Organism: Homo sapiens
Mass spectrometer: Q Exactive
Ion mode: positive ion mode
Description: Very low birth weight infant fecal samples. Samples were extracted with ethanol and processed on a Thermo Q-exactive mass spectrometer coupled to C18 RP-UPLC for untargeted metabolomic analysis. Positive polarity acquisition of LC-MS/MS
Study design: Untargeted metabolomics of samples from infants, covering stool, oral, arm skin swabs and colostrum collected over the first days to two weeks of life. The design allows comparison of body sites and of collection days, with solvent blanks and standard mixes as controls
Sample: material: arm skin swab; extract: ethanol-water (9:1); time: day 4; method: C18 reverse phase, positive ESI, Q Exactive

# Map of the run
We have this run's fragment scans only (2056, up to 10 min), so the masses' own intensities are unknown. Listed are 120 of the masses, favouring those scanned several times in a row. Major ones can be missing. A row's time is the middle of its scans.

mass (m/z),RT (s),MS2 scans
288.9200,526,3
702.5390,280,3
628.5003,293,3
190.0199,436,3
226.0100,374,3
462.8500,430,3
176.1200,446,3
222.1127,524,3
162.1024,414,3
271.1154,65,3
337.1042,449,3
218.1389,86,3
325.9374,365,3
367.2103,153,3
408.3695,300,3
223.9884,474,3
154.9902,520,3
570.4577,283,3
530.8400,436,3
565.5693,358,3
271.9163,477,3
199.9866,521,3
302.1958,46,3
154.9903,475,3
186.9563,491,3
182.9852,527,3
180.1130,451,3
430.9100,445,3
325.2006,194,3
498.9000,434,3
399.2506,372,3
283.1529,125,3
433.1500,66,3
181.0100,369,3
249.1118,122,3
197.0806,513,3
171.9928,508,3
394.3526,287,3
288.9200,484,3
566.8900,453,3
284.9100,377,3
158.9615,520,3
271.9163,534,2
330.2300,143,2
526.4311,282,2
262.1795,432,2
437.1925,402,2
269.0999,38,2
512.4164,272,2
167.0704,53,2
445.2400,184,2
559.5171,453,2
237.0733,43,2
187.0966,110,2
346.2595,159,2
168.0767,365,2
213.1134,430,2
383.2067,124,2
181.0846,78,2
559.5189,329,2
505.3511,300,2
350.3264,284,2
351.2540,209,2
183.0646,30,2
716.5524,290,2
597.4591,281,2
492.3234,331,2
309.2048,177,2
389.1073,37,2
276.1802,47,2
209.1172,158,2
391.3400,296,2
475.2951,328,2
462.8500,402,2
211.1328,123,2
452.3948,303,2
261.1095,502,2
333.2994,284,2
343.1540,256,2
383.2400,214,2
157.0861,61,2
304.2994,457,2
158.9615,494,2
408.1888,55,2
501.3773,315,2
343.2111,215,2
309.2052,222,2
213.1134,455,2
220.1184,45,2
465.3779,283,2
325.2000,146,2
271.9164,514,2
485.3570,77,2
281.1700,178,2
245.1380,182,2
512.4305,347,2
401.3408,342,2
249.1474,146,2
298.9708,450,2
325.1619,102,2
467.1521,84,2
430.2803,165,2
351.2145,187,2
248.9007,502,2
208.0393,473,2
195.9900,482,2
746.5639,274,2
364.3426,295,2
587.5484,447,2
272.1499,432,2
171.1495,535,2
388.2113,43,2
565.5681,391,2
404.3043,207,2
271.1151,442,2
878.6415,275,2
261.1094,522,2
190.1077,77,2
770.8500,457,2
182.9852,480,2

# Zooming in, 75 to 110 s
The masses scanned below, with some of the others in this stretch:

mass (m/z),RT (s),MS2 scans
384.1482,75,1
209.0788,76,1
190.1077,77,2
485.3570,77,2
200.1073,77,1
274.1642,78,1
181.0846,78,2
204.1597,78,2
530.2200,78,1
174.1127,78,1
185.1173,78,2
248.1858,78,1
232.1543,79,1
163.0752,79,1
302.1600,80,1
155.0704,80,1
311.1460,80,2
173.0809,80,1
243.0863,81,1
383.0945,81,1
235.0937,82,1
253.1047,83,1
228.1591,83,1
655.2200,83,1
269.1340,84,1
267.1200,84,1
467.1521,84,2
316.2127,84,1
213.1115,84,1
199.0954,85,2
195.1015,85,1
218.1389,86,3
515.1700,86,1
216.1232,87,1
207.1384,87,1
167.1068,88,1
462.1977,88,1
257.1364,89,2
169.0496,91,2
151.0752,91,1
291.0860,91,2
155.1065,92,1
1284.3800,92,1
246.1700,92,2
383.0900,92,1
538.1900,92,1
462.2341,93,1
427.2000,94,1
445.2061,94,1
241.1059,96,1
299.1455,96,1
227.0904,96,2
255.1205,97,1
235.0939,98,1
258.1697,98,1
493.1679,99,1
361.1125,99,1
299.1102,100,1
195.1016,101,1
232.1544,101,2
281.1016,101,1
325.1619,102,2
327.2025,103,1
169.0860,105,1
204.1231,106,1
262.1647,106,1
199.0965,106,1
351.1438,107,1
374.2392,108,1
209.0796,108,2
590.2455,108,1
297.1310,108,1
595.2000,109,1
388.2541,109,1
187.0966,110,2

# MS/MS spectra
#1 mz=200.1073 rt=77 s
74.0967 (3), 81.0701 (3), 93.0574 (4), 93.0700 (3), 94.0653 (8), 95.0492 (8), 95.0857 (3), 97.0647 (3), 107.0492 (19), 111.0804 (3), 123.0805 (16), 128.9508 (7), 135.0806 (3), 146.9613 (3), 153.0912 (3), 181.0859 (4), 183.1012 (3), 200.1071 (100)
Ion C13H14NO+, likely [M+H]+ of C13H13NO; structure open.
Annotated peaks: 200.1071 precursor | 135.0806 C9H11O+ loss of C4H3N | 111.0804 C7H11O+ loss of C6H3N | 107.0492 C7H7O+ loss of C6H7N | 97.0647 C6H9O+ | 95.0857 C7H11+ | 95.0492 C6H7O+ | 94.0653 C6H8N+ | 93.0700 C7H9+ | 93.0574 C6H7N+• | 81.0701 C6H9+

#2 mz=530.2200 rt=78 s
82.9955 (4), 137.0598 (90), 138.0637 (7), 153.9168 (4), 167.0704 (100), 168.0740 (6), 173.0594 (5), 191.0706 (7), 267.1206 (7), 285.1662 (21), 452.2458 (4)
Ion C24H36NO12+, likely [M+NH4]+ of C24H32O12; structure open.
Annotated peaks: 191.0706 C11H11O3+ | 173.0594 C11H9O2+ | 167.0704 C9H11O3+ | 137.0598 C8H9O2+

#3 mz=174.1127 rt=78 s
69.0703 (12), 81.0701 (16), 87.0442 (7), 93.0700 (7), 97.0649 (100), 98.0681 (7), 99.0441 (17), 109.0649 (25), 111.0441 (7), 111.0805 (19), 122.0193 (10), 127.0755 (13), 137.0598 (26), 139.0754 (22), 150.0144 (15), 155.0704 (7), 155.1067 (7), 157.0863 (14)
Ion C8H16NO3+, likely [M+NH4]+ of C8H12O3; structure open.
Annotated peaks: 157.0863 C8H13O3+ loss of NH3 | 139.0754 C8H11O2+ loss of H2O + NH3 | 127.0755 C7H11O2+ loss of CH5NO | 111.0805 C7H11O+ loss of CH5NO2 | 111.0441 C6H7O2+ | 109.0649 C7H9O+ | 99.0441 C5H7O2+ loss of C3H9NO | 97.0649 C6H9O+ loss of C2H7NO2 | 93.0700 C7H9+ | 87.0442 C4H7O2+ loss of C4H9NO | 81.0701 C6H9+ loss of C2H7NO3 | 69.0703 C5H9+

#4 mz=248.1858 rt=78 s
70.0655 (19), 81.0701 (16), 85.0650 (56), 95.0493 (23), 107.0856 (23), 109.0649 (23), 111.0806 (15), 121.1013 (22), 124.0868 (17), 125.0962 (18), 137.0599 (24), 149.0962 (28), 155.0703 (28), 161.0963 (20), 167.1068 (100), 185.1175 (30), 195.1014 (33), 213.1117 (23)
Ion C12H26NO4+, likely [M+NH4]+ of C12H22O4; structure open.
Annotated peaks: 185.1175 C10H17O3+ | 167.1068 C10H15O2+ | 149.0962 C10H13O+ | 111.0806 C7H11O+ | 109.0649 C7H9O+ | 107.0856 C8H11+ | 95.0493 C6H7O+ | 85.0650 C5H9O+ | 81.0701 C6H9+

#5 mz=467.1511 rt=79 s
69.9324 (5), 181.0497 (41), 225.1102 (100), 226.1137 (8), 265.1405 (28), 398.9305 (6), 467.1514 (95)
Best ion formula, uncertain: C20H28NaO11+. A better scan would help confirm this.
Chance of each structure for C20H28O11 [M+Na]+: C=CC1C(OC2OC(CO)C(O)C(O)C2O)OC=C(C(=O)OC)C1C=CCC(=O)OC (13%) | something else (87%)
Annotated peaks: 467.1514 precursor | 265.1405 C13H22NaO4+ | 225.1102 C10H18NaO4+ | 181.0497 C9H9O4+

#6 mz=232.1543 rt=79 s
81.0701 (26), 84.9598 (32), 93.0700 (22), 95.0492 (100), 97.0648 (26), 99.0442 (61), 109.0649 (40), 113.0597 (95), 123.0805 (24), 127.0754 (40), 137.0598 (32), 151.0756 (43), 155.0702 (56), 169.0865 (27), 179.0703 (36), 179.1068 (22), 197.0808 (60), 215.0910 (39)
Ion C11H22NO4+, likely [M+NH4]+ of C11H18O4; structure open.
Annotated peaks: 179.1068 C11H15O2+ loss of 2 H2O + NH3 | 169.0865 C9H13O3+ | 155.0702 C8H11O3+ | 151.0756 C9H11O2+ | 137.0598 C8H9O2+ | 127.0754 C7H11O2+ | 113.0597 C6H9O2+ | 109.0649 C7H9O+ | 99.0442 C5H7O2+ | 97.0648 C6H9O+ | 95.0492 C6H7O+ | 93.0700 C7H9+ | 81.0701 C6H9+

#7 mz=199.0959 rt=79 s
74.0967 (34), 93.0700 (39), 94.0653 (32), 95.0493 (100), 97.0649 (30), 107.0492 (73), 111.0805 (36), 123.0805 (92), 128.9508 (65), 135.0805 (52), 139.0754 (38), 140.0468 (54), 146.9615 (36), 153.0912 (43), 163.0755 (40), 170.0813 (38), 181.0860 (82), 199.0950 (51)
Ion C10H15O4+, likely [M+H]+ of C10H14O4; structure open. A better scan would help confirm this.
Annotated peaks: 199.0950 precursor | 181.0860 C10H13O3+ loss of H2O | 163.0755 C10H11O2+ loss of 2 H2O | 153.0912 C9H13O2+ loss of CH2O2 | 140.0468 C7H8O3+• | 139.0754 C8H11O2+ loss of C2H4O2 | 135.0805 C9H11O+ loss of CH2O2 + H2O | 111.0805 C7H11O+ loss of C3H4O3 | 107.0492 C7H7O+ loss of C3H8O3 | 97.0649 C6H9O+ | 95.0493 C6H7O+ | 93.0700 C7H9+

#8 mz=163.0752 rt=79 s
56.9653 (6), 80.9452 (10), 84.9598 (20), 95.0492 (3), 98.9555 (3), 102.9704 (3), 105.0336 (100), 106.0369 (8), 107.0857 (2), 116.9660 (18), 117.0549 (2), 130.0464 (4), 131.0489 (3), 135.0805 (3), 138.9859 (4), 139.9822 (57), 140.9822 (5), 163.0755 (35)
Ion formula C10H11O2+; adduct and structure open. May be an in-source fragment.
Annotated peaks: 163.0755 precursor | 105.0336 C7H5O+ loss of C3H6O

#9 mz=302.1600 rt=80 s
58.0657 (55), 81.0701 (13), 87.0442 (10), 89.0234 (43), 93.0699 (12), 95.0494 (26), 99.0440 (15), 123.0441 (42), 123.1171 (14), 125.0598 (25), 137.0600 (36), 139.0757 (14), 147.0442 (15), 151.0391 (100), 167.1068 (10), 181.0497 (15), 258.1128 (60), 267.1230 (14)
Ion formula C14H24NO6+; adduct and structure open.
Annotated peaks: 267.1230 C14H19O5+ loss of H2O + NH3 | 167.1068 C10H15O2+ | 151.0391 C8H7O3+ | 147.0442 C9H7O2+ | 139.0757 C8H11O2+ | 137.0600 C8H9O2+ | 125.0598 C7H9O2+ | 123.1171 C9H15+ | 123.0441 C7H7O2+ | 99.0440 C5H7O2+ | 95.0494 C6H7O+ | 93.0699 C7H9+ | 89.0234 C3H5O3+ | 87.0442 C4H7O2+ | 81.0701 C6H9+

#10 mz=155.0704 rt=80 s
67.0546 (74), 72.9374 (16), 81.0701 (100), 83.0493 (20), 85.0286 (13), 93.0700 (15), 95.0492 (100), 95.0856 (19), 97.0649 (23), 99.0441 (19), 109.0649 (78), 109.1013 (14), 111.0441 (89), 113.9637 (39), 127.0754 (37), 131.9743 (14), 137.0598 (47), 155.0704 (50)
Ion formula C8H11O3+; adduct and structure open.
Annotated peaks: 155.0704 precursor | 137.0598 C8H9O2+ loss of H2O | 127.0754 C7H11O2+ loss of CO | 111.0441 C6H7O2+ loss of C2H4O | 109.0649 C7H9O+ loss of CH2O2 | 99.0441 C5H7O2+ loss of C3H4O | 97.0649 C6H9O+ loss of C2H2O2 | 95.0492 C6H7O+ loss of C2H4O2 | 93.0700 C7H9+ loss of CH2O3 | 85.0286 C4H5O2+ loss of C4H6O | 83.0493 C5H7O+ loss of C3H4O2 | 81.0701 C6H9+ loss of C2H2O3 | 67.0546 C5H7+ loss of C3H4O3

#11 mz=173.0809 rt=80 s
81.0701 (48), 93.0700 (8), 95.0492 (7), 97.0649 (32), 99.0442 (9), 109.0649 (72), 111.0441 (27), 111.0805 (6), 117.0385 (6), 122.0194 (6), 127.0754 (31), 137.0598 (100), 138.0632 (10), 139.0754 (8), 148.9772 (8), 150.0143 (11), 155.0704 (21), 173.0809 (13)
Ion formula C8H13O4+; adduct and structure open.
Annotated peaks: 173.0809 precursor | 155.0704 C8H11O3+ loss of H2O | 137.0598 C8H9O2+ loss of 2 H2O | 127.0754 C7H11O2+ loss of CH2O2 | 111.0805 C7H11O+ loss of CH2O3 | 111.0441 C6H7O2+ loss of C2H6O2 | 109.0649 C7H9O+ loss of CH2O2 + H2O | 99.0442 C5H7O2+ loss of C3H6O2 | 97.0649 C6H9O+ loss of C2H4O3 | 95.0492 C6H7O+ loss of C2H6O3 | 93.0700 C7H9+ loss of CH4O4 | 81.0701 C6H9+ loss of C2H4O4

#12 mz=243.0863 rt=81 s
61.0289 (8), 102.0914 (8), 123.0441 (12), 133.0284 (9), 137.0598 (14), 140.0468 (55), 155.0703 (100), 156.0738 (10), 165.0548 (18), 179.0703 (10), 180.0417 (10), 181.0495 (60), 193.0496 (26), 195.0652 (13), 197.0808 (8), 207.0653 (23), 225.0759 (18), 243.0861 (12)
Ion C11H15O6+, likely [M+H]+ of C11H14O6; structure open. Class: Organooxygen compounds.
Chance of each structure for C11H14O6 [M+H]+: 2,3-dihydroxy-1-(4-hydroxy-3,5-dimethoxyphenyl)propan-1-one, COc1cc(C(=O)C(O)CO)cc(OC)c1O (48%) | methyl 2-hydroxy-2-(4-hydroxy-3,5-dimethoxyphenyl)acetate, COC(=O)C(O)c1cc(OC)c(O)c(OC)c1 (4%) | something else (48%)
Annotated peaks: 243.0861 precursor | 225.0759 C11H13O5+ loss of H2O | 207.0653 C11H11O4+ loss of 2 H2O | 197.0808 C10H13O4+ loss of CH2O2 | 195.0652 C10H11O4+ loss of CH4O2 | 193.0496 C10H9O4+ | 181.0495 C9H9O4+ loss of C2H6O2 | 179.0703 C10H11O3+ loss of CH2O2 + H2O | 165.0548 C9H9O3+ loss of C2H6O3 | 155.0703 C8H11O3+ loss of C3H4O3 | 140.0468 C7H8O3+• | 137.0598 C8H9O2+ | 133.0284 C8H5O2+ | 123.0441 C7H7O2+ | 61.0289 C2H5O2+

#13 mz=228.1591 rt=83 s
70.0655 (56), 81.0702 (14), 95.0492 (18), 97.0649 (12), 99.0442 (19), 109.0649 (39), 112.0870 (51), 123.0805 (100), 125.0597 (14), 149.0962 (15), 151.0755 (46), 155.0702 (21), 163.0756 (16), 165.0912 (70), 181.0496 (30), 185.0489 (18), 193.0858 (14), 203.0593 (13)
Ion formula C12H22NO3+; adduct and structure open.
Annotated peaks: 165.0912 C10H13O2+ | 155.0702 C8H11O3+ loss of C4H11N | 151.0755 C9H11O2+ | 149.0962 C10H13O+ | 125.0597 C7H9O2+ | 109.0649 C7H9O+ | 99.0442 C5H7O2+ | 97.0649 C6H9O+ | 95.0492 C6H7O+ | 81.0702 C6H9+

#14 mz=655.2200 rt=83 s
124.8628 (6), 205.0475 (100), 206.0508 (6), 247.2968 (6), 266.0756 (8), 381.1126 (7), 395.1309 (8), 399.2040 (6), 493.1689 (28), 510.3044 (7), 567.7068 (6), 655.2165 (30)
Ion C28H40NaO16+, likely [M+Na]+ of C28H40O16; structure open.
Annotated peaks: 655.2165 precursor | 493.1689 C22H30NaO11+ | 399.2040 C20H31O8+ | 395.1309 C17H24NaO9+ | 205.0475 C9H10NaO4+

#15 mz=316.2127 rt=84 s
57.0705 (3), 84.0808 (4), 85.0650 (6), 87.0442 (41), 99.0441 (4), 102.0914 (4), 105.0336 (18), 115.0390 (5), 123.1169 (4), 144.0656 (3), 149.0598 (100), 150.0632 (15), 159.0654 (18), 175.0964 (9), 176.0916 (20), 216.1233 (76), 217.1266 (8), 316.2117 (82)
Ion C16H30NO5+, likely [M+H]+ of C16H29NO5; structure open. A better scan would help confirm this.
Chance of each structure for C16H29NO5 [M+H]+: COC(=O)CCC(=O)OCCN1C(C)(C)CC(O)CC1(C)C (40%) | C=C(CC(=O)OC)OOCCN1C(C)(C)CC(O)CC1(C)C (5%) | COC(=O)CCC(=O)OCCN1C(C)(C)CCC(O)C1(C)C (3%) | something else (52%)
Annotated peaks: 316.2117 precursor | 216.1233 C10H18NO4+ | 176.0916 C7H14NO4+ | 175.0964 C8H15O4+ | 159.0654 C7H11O4+ | 149.0598 C9H9O2+ | 115.0390 C5H7O3+ | 105.0336 C7H5O+ | 102.0914 C5H12NO+ | 87.0442 C4H7O2+ | 85.0650 C5H9O+

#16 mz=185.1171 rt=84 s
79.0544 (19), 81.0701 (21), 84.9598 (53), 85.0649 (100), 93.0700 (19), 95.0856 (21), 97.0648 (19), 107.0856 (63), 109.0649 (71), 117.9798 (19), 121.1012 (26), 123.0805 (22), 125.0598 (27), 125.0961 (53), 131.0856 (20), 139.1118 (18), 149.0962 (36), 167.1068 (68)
Ion formula C10H17O3+; adduct and structure open.
Annotated peaks: 167.1068 C10H15O2+ loss of H2O | 149.0962 C10H13O+ loss of 2 H2O | 139.1118 C9H15O+ loss of CH2O2 | 131.0856 C10H11+ loss of 3 H2O | 125.0598 C7H9O2+ loss of C3H8O | 109.0649 C7H9O+ loss of C3H8O2 | 107.0856 C8H11+ loss of C2H6O3 | 97.0648 C6H9O+ loss of C4H8O2 | 95.0856 C7H11+ loss of C3H6O3 | 93.0700 C7H9+ loss of C3H8O3 | 85.0649 C5H9O+ | 81.0701 C6H9+ | 79.0544 C6H7+

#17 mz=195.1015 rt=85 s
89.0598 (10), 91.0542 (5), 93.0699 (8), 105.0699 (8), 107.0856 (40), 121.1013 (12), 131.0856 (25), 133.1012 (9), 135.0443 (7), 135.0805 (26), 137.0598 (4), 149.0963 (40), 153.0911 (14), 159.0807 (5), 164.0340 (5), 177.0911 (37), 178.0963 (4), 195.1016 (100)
Ion formula C11H15O3+; adduct and structure open.
Annotated peaks: 195.1016 precursor | 177.0911 C11H13O2+ loss of H2O | 159.0807 C11H11O+ loss of 2 H2O | 153.0911 C9H13O2+ loss of C2H2O | 149.0963 C10H13O+ loss of CH2O2 | 137.0598 C8H9O2+ loss of C3H6O | 135.0805 C9H11O+ loss of C2H4O2 | 135.0443 C8H7O2+ loss of C3H8O | 133.1012 C10H13+ loss of CH2O3 | 131.0856 C10H11+ loss of CH2O2 + H2O | 107.0856 C8H11+ loss of C3H4O3 | 105.0699 C8H9+ loss of C3H6O3 | 93.0699 C7H9+ | 91.0542 C7H7+

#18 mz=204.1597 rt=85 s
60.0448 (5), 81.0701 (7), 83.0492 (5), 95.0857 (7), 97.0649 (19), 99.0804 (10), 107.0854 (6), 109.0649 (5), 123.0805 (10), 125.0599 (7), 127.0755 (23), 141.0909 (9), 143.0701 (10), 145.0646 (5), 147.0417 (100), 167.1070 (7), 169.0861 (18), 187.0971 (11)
Ion C10H22NO3+, likely [M+NH4]+ of C10H18O3; structure open. Some main peaks are unassigned, so the spectrum may be mixed.

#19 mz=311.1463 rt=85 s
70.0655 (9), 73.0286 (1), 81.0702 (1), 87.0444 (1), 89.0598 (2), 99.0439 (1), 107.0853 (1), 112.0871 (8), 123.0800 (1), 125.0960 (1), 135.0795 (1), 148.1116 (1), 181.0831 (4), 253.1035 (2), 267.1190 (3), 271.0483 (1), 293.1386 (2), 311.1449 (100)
Fragments with one fitting formula: 148.1116 C10H14N+, 107.0853 C8H11+, 89.0598 C4H9O2+, 87.0444 C4H7O2+, 81.0702 C6H9+, 73.0286 C3H5O2+, 70.0655 C4H8N+. Often a marker: 89.0598 (polyethylene glycol unit), 70.0655 (proline immonium); isomers are possible. No confident formula. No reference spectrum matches.

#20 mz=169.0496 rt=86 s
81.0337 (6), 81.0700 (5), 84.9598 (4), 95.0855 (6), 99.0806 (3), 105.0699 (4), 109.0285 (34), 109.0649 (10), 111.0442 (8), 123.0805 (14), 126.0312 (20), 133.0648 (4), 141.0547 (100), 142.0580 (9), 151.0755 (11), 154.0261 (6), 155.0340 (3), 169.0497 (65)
Ion C8H9O4+, likely [M+H]+ of C8H8O4; structure open.
Annotated peaks: 169.0497 precursor | 141.0547 C7H9O3+ loss of CO | 126.0312 C6H6O3+• | 111.0442 C6H7O2+ loss of C2H2O2 | 109.0285 C6H5O2+ loss of C2H4O2 | 81.0700 C6H9+ loss of C2O4 | 81.0337 C5H5O+ loss of C3H4O3

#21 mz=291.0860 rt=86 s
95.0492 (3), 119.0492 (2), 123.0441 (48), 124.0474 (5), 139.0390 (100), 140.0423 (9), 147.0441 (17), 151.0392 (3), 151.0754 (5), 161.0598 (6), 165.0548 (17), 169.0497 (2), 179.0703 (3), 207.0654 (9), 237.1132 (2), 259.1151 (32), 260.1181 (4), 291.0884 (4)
Neutral formula C15H14O6 ([M+H]+); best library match epicatechin, SMILES Oc1cc(O)c2c(c1)OC(c1ccc(O)c(O)c1)C(O)C2. Could also be 3`,4,4`,5,7-Pentahydroxyflavan (Oc1cc(O)c2c(c1)OC(c1ccc(O)c(O)c1)CC2O).
Annotated peaks: 291.0884 precursor | 207.0654 C11H11O4+ loss of C4H4O2 | 179.0703 C10H11O3+ | 169.0497 C8H9O4+ | 165.0548 C9H9O3+ | 161.0598 C10H9O2+ | 151.0392 C8H7O3+ | 147.0441 C9H7O2+ | 139.0390 C7H7O3+ | 123.0441 C7H7O2+ | 119.0492 C8H7O+ | 95.0492 C6H7O+

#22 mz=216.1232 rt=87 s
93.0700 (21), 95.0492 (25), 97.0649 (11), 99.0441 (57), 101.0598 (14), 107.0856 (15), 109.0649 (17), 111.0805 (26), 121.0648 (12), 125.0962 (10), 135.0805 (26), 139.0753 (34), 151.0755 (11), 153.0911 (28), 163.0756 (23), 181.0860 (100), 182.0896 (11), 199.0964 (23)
Comes out with scan 7, and the two masses fit one molecule, C10H14O4, as [M+H]+ there and [M+NH4]+ here. The ion is then C10H18NO4+.
Annotated peaks: 199.0964 C10H15O4+ loss of NH3 | 181.0860 C10H13O3+ loss of H2O + NH3 | 163.0756 C10H11O2+ loss of 2 H2O + NH3 | 153.0911 C9H13O2+ loss of CH5NO2 | 151.0755 C9H11O2+ | 139.0753 C8H11O2+ loss of C2H7NO2 | 135.0805 C9H11O+ | 121.0648 C8H9O+ | 111.0805 C7H11O+ | 109.0649 C7H9O+ | 107.0856 C8H11+ | 101.0598 C5H9O2+ | 99.0441 C5H7O2+ | 97.0649 C6H9O+ | 95.0492 C6H7O+ | 93.0700 C7H9+

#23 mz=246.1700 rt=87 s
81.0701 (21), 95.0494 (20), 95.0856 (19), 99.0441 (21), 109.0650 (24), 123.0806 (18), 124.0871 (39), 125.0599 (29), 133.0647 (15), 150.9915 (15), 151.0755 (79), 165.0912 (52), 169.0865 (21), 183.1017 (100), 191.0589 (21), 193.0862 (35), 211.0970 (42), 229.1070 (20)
Best ion formula, uncertain: C12H24NO4+.
Annotated peaks: 183.1017 C10H15O3+ | 169.0865 C9H13O3+ | 165.0912 C10H13O2+ | 151.0755 C9H11O2+ | 133.0647 C9H9O+ | 125.0599 C7H9O2+ | 109.0650 C7H9O+ | 99.0441 C5H7O2+ | 95.0856 C7H11+ | 95.0494 C6H7O+ | 81.0701 C6H9+

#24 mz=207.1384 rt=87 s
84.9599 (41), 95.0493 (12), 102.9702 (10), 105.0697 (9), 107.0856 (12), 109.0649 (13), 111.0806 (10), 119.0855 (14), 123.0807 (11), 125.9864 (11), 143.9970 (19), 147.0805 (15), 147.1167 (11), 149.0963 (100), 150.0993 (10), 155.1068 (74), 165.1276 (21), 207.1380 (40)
Ion C13H19O2+, likely [M+H]+ of C13H18O2; structure open.
Annotated peaks: 207.1380 precursor | 165.1276 C11H17O+ loss of C2H2O | 155.1068 C9H15O2+ loss of C4H4 | 149.0963 C10H13O+ loss of C3H6O | 147.1167 C11H15+ loss of C2H4O2 | 147.0805 C10H11O+ loss of C3H8O | 119.0855 C9H11+ loss of C4H8O2 | 111.0806 C7H11O+ loss of C6H8O | 109.0649 C7H9O+ loss of C6H10O | 107.0856 C8H11+ | 105.0697 C8H9+ | 95.0493 C6H7O+

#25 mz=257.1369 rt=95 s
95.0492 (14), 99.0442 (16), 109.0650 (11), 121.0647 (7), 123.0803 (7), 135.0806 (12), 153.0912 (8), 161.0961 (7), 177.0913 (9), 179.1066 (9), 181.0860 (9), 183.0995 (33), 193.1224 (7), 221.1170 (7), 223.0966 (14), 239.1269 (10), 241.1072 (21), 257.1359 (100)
Losses from the precursor: H2O to 239.1269, 2 H2O to 221.1170, CH2O2 + H2O to 193.1224. No confident formula. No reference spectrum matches.

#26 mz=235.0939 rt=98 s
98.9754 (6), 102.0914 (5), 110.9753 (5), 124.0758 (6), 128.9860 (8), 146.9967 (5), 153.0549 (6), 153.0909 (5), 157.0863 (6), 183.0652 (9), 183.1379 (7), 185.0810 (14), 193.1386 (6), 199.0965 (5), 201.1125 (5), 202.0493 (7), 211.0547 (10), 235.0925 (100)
Best ion formula, uncertain: C11H16NaO4+.

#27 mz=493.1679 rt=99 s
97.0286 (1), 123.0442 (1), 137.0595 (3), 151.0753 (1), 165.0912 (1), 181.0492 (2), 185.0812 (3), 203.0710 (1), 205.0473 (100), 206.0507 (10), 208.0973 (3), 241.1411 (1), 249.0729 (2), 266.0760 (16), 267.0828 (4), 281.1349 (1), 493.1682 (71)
Ion C22H30NaO11+, likely [M+Na]+ of C22H30O11; structure open.
Chance of each structure for C22H30O11 [M+Na]+: COc1cc(C(O)C(CO)Oc2c(OC)cc(C(O)C(O)CO)cc2OC)cc(OC)c1O (in silico) (18%) | something else (82%)
Annotated peaks: 493.1682 precursor | 266.0760 C11H15NaO6+• | 205.0473 C9H10NaO4+

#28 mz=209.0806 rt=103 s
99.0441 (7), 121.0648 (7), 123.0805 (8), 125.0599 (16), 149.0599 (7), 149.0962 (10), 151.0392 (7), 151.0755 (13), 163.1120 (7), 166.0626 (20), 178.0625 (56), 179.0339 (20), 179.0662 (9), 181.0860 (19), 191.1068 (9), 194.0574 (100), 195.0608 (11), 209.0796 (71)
Best ion formula, uncertain: C11H13O4+.
Annotated peaks: 209.0796 precursor | 194.0574 C10H10O4+• | 181.0860 C10H13O3+ loss of CO | 179.0339 C9H7O4+ loss of C2H6 | 178.0625 C10H10O3+• | 166.0626 C9H10O3+• | 151.0755 C9H11O2+ loss of C2H2O2 | 151.0392 C8H7O3+ loss of C3H6O | 149.0599 C9H9O2+ loss of C2H4O2 | 125.0599 C7H9O2+ loss of C4H4O2 | 121.0648 C8H9O+ loss of C3H4O3 | 99.0441 C5H7O2+

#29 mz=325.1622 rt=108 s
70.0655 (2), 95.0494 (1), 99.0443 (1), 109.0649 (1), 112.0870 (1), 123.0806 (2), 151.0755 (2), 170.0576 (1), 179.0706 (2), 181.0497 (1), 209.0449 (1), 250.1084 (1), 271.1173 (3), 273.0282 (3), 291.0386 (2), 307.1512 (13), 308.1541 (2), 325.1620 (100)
Losses from the precursor: H2O to 307.1512. Fragments with one fitting formula: 70.0655 C4H8N+. Formula candidates: C11H26N4O5P+ 0.28. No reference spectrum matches.

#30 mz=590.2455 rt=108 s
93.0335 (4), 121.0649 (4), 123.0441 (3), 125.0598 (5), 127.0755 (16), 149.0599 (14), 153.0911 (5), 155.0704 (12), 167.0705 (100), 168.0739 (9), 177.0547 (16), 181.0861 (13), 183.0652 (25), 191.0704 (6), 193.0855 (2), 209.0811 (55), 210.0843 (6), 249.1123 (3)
Ion C26H40NO14+, likely [M+NH4]+ of C26H36O14; structure open.
Chance of each structure for C26H36O14 [M+NH4]+: COC(=O)C1=C(C)C(O)CC1C(CO)C(=O)OC1C2C=COC(OC3OC(CO)C(O)C(O)C3O)C2C2(C)OC12 (11%) | COc1cc(C(OC2OC(CO)C(O)C(O)C2O)C(CO)Oc2c(OC)cc(CO)cc2OC)cc(OC)c1O (in silico) (6%) | COc1cc(C(O)C(CO)Oc2c(OC)cc(COC3OC(CO)C(O)C(O)C3O)cc2OC)cc(OC)c1O (in silico) (3%) | something else (80%)
Annotated peaks: 209.0811 C11H13O4+ | 191.0704 C11H11O3+ | 183.0652 C9H11O4+ | 181.0861 C10H13O3+ | 177.0547 C10H9O3+ | 167.0705 C9H11O3+ | 155.0704 C8H11O3+ | 153.0911 C9H13O2+ | 149.0599 C9H9O2+ | 127.0755 C7H11O2+ | 125.0598 C7H9O2+ | 121.0649 C8H9O+ | 93.0335 C6H5O+

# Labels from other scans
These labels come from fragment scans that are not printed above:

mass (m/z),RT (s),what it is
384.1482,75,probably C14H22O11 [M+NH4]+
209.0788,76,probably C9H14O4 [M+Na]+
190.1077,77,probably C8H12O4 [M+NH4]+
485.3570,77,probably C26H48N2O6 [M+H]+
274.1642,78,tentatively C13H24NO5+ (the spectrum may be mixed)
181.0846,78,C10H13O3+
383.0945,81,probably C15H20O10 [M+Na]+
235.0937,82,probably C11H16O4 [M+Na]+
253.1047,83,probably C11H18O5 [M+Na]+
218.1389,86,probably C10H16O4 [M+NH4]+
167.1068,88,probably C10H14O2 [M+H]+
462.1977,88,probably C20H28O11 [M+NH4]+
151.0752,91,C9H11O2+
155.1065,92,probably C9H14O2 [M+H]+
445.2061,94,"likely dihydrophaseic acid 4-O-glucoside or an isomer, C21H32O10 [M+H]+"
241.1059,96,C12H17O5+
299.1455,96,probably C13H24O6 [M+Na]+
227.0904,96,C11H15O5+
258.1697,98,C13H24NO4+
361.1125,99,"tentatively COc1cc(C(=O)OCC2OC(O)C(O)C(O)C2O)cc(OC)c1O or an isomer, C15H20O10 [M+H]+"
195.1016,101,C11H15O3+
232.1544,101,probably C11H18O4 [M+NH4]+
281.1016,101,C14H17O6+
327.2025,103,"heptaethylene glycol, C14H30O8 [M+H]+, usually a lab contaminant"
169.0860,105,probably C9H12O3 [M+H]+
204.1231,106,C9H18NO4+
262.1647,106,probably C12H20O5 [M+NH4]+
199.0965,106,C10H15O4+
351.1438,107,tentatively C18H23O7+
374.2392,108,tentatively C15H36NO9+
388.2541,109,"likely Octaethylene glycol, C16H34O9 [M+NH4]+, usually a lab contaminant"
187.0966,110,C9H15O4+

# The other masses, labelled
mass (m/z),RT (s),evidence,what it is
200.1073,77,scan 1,probably C13H13NO [M+H]+
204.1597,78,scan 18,probably C10H18O3 [M+NH4]+ (the spectrum may be mixed)
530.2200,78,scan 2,probably C24H32O12 [M+NH4]+
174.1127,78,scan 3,probably C8H12O3 [M+NH4]+
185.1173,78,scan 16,C10H17O3+
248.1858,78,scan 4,probably C12H22O4 [M+NH4]+
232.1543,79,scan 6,probably C11H18O4 [M+NH4]+
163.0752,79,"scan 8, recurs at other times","C10H11O2+ (perhaps background, or a peak's tail)"
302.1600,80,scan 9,C14H24NO6+
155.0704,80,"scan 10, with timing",probably [M+H-H2O]+ of the molecule that gives 190.1077 (C8H12O4)
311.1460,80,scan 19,unknown
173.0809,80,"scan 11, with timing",probably [M+H]+ of the molecule that gives 190.1077 (C8H12O4)
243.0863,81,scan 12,probably C11H14O6 [M+H]+
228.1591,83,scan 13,C12H22NO3+
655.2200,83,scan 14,probably C28H40O16 [M+Na]+
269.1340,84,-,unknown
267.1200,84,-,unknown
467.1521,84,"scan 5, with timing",probably [M+Na]+ of the molecule that gives 462.1977 (C20H28O11)
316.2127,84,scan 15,probably C16H29NO5 [M+H]+
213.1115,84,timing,probably [M+H-H2O]+ of the molecule that gives 253.1047 (C11H18O5)
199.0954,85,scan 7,probably C10H14O4 [M+H]+
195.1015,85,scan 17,C11H15O3+
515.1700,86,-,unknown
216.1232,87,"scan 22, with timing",probably [M+NH4]+ of the molecule that gives 199.0954 (C10H14O4)
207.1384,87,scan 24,probably C13H18O2 [M+H]+
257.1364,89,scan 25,unknown
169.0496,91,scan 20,probably C8H8O4 [M+H]+
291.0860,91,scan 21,"putatively epicatechin or an isomer, C15H14O6 [M+H]+"
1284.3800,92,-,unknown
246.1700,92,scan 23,tentatively C12H24NO4+
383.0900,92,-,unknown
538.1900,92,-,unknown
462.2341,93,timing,probably [M+NH4]+ of the molecule that gives 445.2061 (likely dihydrophaseic acid 4-O-glucoside or an isomer)
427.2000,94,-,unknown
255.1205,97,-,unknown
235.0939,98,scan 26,tentatively C11H16NaO4+
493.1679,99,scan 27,probably C22H30O11 [M+Na]+
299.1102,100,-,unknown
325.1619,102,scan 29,unknown
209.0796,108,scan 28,tentatively C11H13O4+
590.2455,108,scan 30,probably C26H36O14 [M+NH4]+
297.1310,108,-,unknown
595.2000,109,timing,probably [M+Na]+ of the molecule that gives 590.2455 (C26H36O14)

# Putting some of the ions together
- At 77 s, 3 masses probably come from one molecule, C8H12O4: 190.1077 [M+NH4]+, 173.0809 [M+H]+ and 155.0704 [M+H-H2O]+.
- At 83 s, 2 masses probably come from one molecule, C11H18O5: 253.1047 [M+Na]+ and 213.1115 [M+H-H2O]+.
- At 85 s, 2 masses probably come from one molecule, C10H14O4: 199.0954 [M+H]+ and 216.1232 [M+NH4]+.
- At 88 s, 2 masses probably come from one molecule, C20H28O11: 462.1977 [M+NH4]+ and 467.1521 [M+Na]+.
- At 94 s, 2 masses probably come from one molecule, likely dihydrophaseic acid 4-O-glucoside or an isomer (C21H32O10): 445.2061 [M+H]+ and 462.2341 [M+NH4]+.
- At 108 s, 2 masses probably come from one molecule, C26H36O14: 590.2455 [M+NH4]+ and 595.2000 [M+Na]+.